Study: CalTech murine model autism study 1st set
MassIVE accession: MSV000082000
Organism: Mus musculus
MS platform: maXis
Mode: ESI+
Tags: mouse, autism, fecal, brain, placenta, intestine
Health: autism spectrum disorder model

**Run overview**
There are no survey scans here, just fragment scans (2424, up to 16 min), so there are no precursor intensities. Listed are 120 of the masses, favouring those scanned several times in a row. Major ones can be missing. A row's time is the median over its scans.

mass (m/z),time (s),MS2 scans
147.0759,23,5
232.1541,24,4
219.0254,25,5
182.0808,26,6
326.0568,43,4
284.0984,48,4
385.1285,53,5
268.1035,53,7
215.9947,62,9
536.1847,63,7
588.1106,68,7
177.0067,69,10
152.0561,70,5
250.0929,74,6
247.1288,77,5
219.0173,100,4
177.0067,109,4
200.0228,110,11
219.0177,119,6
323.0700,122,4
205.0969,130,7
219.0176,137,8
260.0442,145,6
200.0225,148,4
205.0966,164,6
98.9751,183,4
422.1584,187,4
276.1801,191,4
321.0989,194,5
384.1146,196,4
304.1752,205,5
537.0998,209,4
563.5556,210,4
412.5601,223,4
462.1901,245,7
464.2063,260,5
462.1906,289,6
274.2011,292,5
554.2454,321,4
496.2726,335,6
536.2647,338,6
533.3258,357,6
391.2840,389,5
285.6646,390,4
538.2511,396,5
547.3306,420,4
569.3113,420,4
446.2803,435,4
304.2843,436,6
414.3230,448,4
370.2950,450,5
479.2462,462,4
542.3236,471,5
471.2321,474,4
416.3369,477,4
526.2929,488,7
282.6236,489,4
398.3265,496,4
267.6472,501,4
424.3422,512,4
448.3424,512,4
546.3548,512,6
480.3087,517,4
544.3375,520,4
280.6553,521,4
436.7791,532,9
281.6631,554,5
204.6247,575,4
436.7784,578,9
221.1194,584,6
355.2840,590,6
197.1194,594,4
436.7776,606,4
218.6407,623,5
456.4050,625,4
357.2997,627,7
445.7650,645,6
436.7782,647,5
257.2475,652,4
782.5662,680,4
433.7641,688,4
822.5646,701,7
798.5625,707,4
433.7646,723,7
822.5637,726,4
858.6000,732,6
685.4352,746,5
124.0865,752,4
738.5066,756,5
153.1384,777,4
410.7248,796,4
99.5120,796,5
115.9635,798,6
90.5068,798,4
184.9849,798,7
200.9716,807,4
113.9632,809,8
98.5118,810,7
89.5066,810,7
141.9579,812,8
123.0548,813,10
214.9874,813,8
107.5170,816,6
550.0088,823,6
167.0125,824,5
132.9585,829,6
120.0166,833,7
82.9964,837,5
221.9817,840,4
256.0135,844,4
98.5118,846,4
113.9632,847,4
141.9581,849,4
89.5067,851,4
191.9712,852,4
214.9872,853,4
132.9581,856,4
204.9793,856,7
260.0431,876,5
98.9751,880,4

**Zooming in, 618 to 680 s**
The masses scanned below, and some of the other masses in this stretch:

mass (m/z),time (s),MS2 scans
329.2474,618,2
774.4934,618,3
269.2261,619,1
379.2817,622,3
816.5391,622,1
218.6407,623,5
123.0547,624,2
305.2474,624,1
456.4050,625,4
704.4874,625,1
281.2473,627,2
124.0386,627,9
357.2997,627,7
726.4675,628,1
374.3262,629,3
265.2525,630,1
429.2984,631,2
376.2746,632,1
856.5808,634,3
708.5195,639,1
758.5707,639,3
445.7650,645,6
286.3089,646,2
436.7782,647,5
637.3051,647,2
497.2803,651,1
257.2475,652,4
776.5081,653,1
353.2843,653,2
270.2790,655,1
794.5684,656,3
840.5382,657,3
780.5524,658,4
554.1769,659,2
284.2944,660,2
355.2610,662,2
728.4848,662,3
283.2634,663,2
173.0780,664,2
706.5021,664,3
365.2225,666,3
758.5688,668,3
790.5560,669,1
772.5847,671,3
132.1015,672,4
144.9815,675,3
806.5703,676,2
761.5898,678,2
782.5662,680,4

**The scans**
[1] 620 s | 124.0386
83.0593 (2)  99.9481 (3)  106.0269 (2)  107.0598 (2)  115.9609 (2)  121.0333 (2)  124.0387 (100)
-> Best ion formula, uncertain: C6H6NO2+.

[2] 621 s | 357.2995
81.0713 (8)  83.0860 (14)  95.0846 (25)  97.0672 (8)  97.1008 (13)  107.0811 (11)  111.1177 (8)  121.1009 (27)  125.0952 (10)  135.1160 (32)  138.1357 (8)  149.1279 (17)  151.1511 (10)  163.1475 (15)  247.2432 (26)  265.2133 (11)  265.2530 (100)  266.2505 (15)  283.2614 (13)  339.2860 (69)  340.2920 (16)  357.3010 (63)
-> C21H40O4, [M+H]+: MG 18:1 or an isomer (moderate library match). (monoacylglycerol).
Fragment ions:
83.0860 C6H11+
95.0846 C7H11+
97.1008 C7H13+
121.1009 C9H13+
125.0952 C8H13O+
135.1160 C10H15+
163.1475 C12H19+
265.2530 C18H33O+ (loss of C3H8O3)
283.2614 C18H35O2+ (loss of C3H6O2)
339.2860 C21H39O3+ (loss of H2O)
357.3010 C21H41O4+ precursor

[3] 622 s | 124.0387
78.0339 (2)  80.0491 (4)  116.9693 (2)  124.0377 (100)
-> Ion C6H6NO2+, likely [M+H]+ of C6H5NO2; structure open. Confidence 0.97.
Fragment ions:
78.0339 C5H4N+ (loss of CH2O2)
80.0491 C5H6N+ (loss of CO2)
124.0377 C6H6NO2+ precursor
Structure candidates for C6H5NO2 [M+H]+, most likely first:
nicotinic acid, O=C(O)c1cccnc1: 48%
Picolinic acid, O=C(O)c1ccccn1: 14%
Isonicotinic acid, O=C(O)c1ccncc1: 8%
not listed: 30%

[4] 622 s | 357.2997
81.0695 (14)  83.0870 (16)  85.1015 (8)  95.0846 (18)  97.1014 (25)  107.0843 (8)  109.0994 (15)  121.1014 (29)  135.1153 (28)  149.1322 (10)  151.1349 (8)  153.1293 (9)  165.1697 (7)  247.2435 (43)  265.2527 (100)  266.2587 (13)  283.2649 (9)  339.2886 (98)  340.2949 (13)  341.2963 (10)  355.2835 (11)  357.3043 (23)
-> Ion C21H41O4+, likely [M+H]+ of C21H40O4; structure open. Confidence 0.93. Class: Glycerolipids.
Fragment ions:
81.0695 C6H9+
85.1015 C6H13+
95.0846 C7H11+
97.1014 C7H13+
107.0843 C8H11+
121.1014 C9H13+
135.1153 C10H15+
149.1322 C11H17+
265.2527 C18H33O+ (loss of C3H8O3)
339.2886 C21H39O3+ (loss of H2O)

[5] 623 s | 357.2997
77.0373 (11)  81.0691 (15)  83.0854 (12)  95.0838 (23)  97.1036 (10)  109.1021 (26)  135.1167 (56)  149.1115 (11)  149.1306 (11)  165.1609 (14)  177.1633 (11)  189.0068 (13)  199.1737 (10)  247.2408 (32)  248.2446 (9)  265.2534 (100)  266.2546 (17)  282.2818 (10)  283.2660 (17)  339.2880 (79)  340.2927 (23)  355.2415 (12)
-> The ion is C21H41O4+. This scan alone may not settle the call. Confidence 0.98.
Fragment ions:
77.0373 C6H5+
81.0691 C6H9+
83.0854 C6H11+
135.1167 C10H15+
177.1633 C13H21+
247.2408 C18H31+
265.2534 C18H33O+ (loss of C3H8O3)
339.2880 C21H39O3+ (loss of H2O)

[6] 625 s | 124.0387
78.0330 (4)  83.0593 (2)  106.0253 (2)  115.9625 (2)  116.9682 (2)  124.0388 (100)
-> Ion C6H6NO2+, likely [M+H]+ of C6H5NO2; structure open.

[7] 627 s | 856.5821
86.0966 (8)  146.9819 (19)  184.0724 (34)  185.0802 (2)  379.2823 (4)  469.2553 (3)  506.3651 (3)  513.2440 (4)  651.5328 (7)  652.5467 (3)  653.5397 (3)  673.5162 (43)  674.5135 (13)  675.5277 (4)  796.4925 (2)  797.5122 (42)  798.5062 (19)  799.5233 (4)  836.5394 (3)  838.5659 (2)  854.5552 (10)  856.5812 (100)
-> Tentatively the lipid PC 40:6 (C48H84NO8P, [M+Na]+). Confidence 0.54.
Fragment ions:
86.0966 C5H12N+
146.9819 C2H5NaO4P+
185.0802 C9H13O4+
798.5062 C44H74NNaO8P+ (loss of C4H10)
799.5233 C45H77NaO8P+ (loss of C3H7N)
838.5659 C48H82NNaO7P+ (loss of H2O)
856.5812 C48H84NNaO8P+ precursor

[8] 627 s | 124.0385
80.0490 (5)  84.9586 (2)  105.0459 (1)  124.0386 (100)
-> Tentatively nicotinic acid, O=C(O)c1cccnc1 (C6H5NO2, [M+H]+). Confidence 0.60. Class: Pyridines and derivatives.
Fragment ions:
80.0490 C5H6N+ (loss of CO2)
124.0386 C6H6NO2+ precursor
Structure candidates for C6H5NO2 [M+H]+, most likely first:
nicotinic acid, O=C(O)c1cccnc1: 60%
Isonicotinic acid, O=C(O)c1ccncc1: 11%
Picolinic acid, O=C(O)c1ccccn1: 6%
not listed: 23%

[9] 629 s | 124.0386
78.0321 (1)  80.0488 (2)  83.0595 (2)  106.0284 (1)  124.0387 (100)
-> Tentatively nicotinic acid, O=C(O)c1cccnc1 (C6H5NO2, [M+H]+). Confidence 0.60. Class: Pyridines and derivatives.
Fragment ions:
80.0488 C5H6N+ (loss of CO2)
106.0284 C6H4NO+ (loss of H2O)
124.0387 C6H6NO2+ precursor
Structure candidates for C6H5NO2 [M+H]+, most likely first:
nicotinic acid, O=C(O)c1cccnc1: 60%
Isonicotinic acid, O=C(O)c1ccncc1: 5%
Picolinic acid, O=C(O)c1ccccn1: 4%
not listed: 31%

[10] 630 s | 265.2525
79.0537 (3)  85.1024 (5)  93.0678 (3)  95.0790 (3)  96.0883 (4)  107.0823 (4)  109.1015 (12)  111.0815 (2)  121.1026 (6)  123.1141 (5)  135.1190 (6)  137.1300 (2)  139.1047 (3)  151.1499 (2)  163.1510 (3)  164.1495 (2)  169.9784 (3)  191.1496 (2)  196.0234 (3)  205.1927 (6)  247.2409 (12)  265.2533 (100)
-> The ion is C18H33O+. Possibly formed in the source.

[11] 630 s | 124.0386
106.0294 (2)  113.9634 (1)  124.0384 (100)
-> Tentatively nicotinic acid, O=C(O)c1cccnc1 (C6H5NO2, [M+H]+). Confidence 0.56. Class: Pyridines and derivatives. This scan alone may not settle the call.
Fragment ions:
106.0294 C6H4NO+ (loss of H2O)
124.0384 C6H6NO2+ precursor
Structure candidates for C6H5NO2 [M+H]+, most likely first:
nicotinic acid, O=C(O)c1cccnc1: 56%
Isonicotinic acid, O=C(O)c1ccncc1: 5%
Picolinic acid, O=C(O)c1ccccn1: 4%
not listed: 35%

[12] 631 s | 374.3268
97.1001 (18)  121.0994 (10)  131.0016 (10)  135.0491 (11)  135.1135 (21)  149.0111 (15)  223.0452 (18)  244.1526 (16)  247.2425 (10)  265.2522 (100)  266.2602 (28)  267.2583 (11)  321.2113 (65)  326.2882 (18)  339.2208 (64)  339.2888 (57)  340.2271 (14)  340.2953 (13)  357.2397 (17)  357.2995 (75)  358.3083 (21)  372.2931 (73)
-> Elutes with scan 2, and together they fit one molecule, C21H40O4, as [M+H]+ there and [M+NH4]+ here. That would make the ion C21H44NO4+.

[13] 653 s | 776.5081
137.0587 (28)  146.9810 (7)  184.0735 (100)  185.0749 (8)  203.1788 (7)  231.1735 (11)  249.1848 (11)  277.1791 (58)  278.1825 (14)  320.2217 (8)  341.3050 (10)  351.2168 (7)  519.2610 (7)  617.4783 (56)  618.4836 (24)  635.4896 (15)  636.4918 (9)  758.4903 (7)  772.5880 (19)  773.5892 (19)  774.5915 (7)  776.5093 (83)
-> Best ion formula, uncertain: C40H75NO11P+. Confidence 0.79. Class: Glycerophospholipids.
Fragment ions:
137.0587 C8H9O2+
184.0735 C5H15NO4P+
203.1788 C15H23+
231.1735 C16H23O+
249.1848 C16H25O2+
277.1791 C17H25O3+
320.2217 C19H30NO3+
341.3050 C21H41O3+
351.2168 C20H31O5+
617.4783 C38H65O6+
635.4896 C38H67O7+
636.4918 C34H71NO7P+
758.4903 C40H73NO10P+ (loss of H2O)
776.5093 C40H75NO11P+ precursor

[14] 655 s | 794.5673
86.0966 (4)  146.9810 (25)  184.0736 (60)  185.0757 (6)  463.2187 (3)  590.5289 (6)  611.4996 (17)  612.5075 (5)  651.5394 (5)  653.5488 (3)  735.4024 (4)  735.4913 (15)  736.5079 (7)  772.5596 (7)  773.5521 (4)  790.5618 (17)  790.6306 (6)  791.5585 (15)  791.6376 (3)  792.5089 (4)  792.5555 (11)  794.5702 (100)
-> Best ion formula, uncertain: C45H81NO8P+. Confidence 0.85. Class: Glycerophospholipids.
Fragment ions:
86.0966 C5H12N+
184.0736 C5H15NO4P+
653.5488 C43H73O4+
735.4913 C42H72O8P+ (loss of C3H9N)
794.5702 C45H81NO8P+ precursor

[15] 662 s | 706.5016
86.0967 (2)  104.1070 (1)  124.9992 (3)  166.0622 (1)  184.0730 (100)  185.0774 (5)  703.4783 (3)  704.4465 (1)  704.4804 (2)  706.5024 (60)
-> Tentatively the lipid PS O-31:1 (C37H72NO9P, [M+H]+). Confidence 0.53.
Fragment ions:
184.0730 C5H15NO4P+
706.5024 C37H73NO9P+ precursor

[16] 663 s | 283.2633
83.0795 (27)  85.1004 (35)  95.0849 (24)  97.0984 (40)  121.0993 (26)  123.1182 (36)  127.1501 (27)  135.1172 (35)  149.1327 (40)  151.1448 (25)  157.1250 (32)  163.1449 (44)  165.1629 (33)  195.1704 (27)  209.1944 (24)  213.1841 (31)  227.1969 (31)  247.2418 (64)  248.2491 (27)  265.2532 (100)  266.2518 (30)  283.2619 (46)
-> The ion is C18H35O2+. Much of the strong signal is not assigned to this ion.

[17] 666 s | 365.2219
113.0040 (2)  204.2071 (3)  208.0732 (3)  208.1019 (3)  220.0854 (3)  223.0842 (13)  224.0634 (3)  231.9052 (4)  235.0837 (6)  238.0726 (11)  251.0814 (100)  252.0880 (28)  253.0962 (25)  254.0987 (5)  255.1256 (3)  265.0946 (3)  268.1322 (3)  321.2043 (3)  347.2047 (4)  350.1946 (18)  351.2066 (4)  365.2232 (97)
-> Tentatively 1-(methylamino)-4-(octylamino)anthracene-9,10-dione, CCCCCCCCNc1ccc(NC)c2c1C(=O)c1ccccc1C2=O or a related isomer (C23H28N2O2, [M+H]+). Confidence 0.52. Class: Anthracenes.
Fragment ions:
238.0726 C14H10N2O2+•
251.0814 C15H11N2O2+
252.0880 C15H12N2O2+•
253.0962 C15H13N2O2+
351.2066 C22H27N2O2+ (loss of CH2)
365.2232 C23H29N2O2+ precursor
Structure candidates for C23H28N2O2 [M+H]+, most likely first:
1-(methylamino)-4-(octylamino)anthracene-9,10-dione, CCCCCCCCNc1ccc(NC)c2c1C(=O)c1ccccc1C2=O: 23%
1-(2-ethylhexylamino)-4-(methylamino)anthracene-9,10-dione, CCCCC(CC)CNc1ccc(NC)c2c1C(=O)c1ccccc1C2=O: 20%
not listed: 57%

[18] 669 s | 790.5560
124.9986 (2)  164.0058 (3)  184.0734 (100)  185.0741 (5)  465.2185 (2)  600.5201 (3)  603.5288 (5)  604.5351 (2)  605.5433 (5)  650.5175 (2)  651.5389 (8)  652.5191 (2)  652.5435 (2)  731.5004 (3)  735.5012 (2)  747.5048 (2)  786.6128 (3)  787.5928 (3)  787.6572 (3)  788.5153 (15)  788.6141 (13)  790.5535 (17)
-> Tentatively the lipid PC 34:2;O2 (C42H80NO10P, [M+H]+). This scan alone may not settle the call. Confidence 0.70.
Fragment ions:
184.0734 C5H15NO4P+
603.5288 C39H71O4+
790.5535 C42H81NO10P+ precursor

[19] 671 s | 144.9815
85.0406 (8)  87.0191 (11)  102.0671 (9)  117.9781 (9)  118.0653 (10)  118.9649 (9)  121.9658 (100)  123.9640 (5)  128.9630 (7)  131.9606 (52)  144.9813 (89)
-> Reads as inorganic or metal-containing ion. Confidence 0.80.

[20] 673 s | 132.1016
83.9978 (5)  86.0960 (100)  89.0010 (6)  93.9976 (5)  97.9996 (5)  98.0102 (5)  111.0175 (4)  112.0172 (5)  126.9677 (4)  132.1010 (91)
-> Ion C6H14NO2+, likely [M+H]+ of C6H13NO2; structure open. Confidence 0.93. Class: Carboxylic acids and derivatives. This scan alone may not settle the call.
Fragment ions:
86.0960 C5H12N+ (loss of CH2O2)
132.1010 C6H14NO2+ precursor
Structure candidates for C6H13NO2 [M+H]+, most likely first:
Leucine, CC(C)CC(N)C(=O)O: 45%
Isoleucine, CCC(C)C(N)C(=O)O: 9%
not listed: 46%

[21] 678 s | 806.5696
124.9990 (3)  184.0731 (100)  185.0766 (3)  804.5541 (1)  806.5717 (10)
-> Ion C46H81NO8P+, likely [M+H]+ of C46H80NO8P; structure open. Confidence 0.80. Class: Glycerophospholipids. This scan alone may not settle the call.
Fragment ions:
184.0731 C5H15NO4P+
806.5717 C46H81NO8P+ precursor

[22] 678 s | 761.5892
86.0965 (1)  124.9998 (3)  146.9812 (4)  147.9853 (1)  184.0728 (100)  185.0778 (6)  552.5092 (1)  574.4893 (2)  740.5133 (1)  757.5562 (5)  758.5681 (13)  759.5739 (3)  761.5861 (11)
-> Best ion formula, uncertain: C42H83NO8P+. The selected precursor is its M+1 isotope peak. Confidence 0.69.

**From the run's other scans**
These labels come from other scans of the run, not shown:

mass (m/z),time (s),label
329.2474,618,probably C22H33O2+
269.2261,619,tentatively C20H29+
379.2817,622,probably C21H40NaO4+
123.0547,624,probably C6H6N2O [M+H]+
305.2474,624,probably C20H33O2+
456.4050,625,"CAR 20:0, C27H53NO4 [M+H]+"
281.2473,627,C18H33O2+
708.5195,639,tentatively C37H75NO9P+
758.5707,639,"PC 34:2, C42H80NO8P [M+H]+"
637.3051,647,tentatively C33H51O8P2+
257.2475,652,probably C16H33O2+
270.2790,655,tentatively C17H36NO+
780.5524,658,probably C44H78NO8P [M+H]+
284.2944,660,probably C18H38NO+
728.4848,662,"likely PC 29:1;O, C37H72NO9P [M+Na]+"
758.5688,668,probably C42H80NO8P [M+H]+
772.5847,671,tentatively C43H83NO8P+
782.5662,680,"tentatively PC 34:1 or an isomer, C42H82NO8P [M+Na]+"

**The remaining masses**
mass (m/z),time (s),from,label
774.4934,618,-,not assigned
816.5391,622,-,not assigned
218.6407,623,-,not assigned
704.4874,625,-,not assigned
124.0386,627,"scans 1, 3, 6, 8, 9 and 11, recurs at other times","tentatively nicotinic acid, C6H5NO2 [M+H]+ (perhaps background, or a peak's tail)"
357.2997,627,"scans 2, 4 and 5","tentatively MG 18:1 or an isomer, C21H40O4 [M+H]+"
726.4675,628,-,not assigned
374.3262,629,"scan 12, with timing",probably [M+NH4]+ of the molecule that gives 357.2997 (tentatively MG 18:1 or an isomer)
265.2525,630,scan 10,probably C18H33O+
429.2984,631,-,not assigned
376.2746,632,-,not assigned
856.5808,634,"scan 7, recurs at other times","tentatively PC 40:6, C48H84NO8P [M+Na]+ (perhaps background, or a peak's tail)"
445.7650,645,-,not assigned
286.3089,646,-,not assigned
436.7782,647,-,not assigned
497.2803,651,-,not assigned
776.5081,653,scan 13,tentatively C40H75NO11P+
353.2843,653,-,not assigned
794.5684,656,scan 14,tentatively C45H81NO8P+
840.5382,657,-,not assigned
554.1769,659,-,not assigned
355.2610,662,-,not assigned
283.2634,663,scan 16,probably C18H35O2+ (the spectrum may be mixed)
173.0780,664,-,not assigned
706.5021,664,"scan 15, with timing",probably [M+H]+ of the molecule that gives 728.4848 (likely PC 29:1;O)
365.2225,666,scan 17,"tentatively 1-(methylamino)-4-(octylamino)anthracene-9,10-dione or an isomer, C23H28N2O2 [M+H]+, usually a lab contaminant"
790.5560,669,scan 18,"tentatively PC 34:2;O2, C42H80NO10P [M+H]+"
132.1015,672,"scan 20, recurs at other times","probably C6H13NO2 [M+H]+ (perhaps background, or a peak's tail)"
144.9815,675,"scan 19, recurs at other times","probably an inorganic or metal-containing ion (perhaps background, or a peak's tail)"
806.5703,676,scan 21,probably C46H80NO8P [M+H]+
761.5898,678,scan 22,perhaps an isotope peak of C42H83NO8P+

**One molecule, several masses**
- At 627 s, 2 masses probably come from one molecule, tentatively MG 18:1 or an isomer (C21H40O4): 357.2997 [M+H]+ and 374.3262 [M+NH4]+.
- At 662 s, 2 masses probably come from one molecule, likely PC 29:1;O (C37H72NO9P): 728.4848 [M+Na]+ and 706.5021 [M+H]+.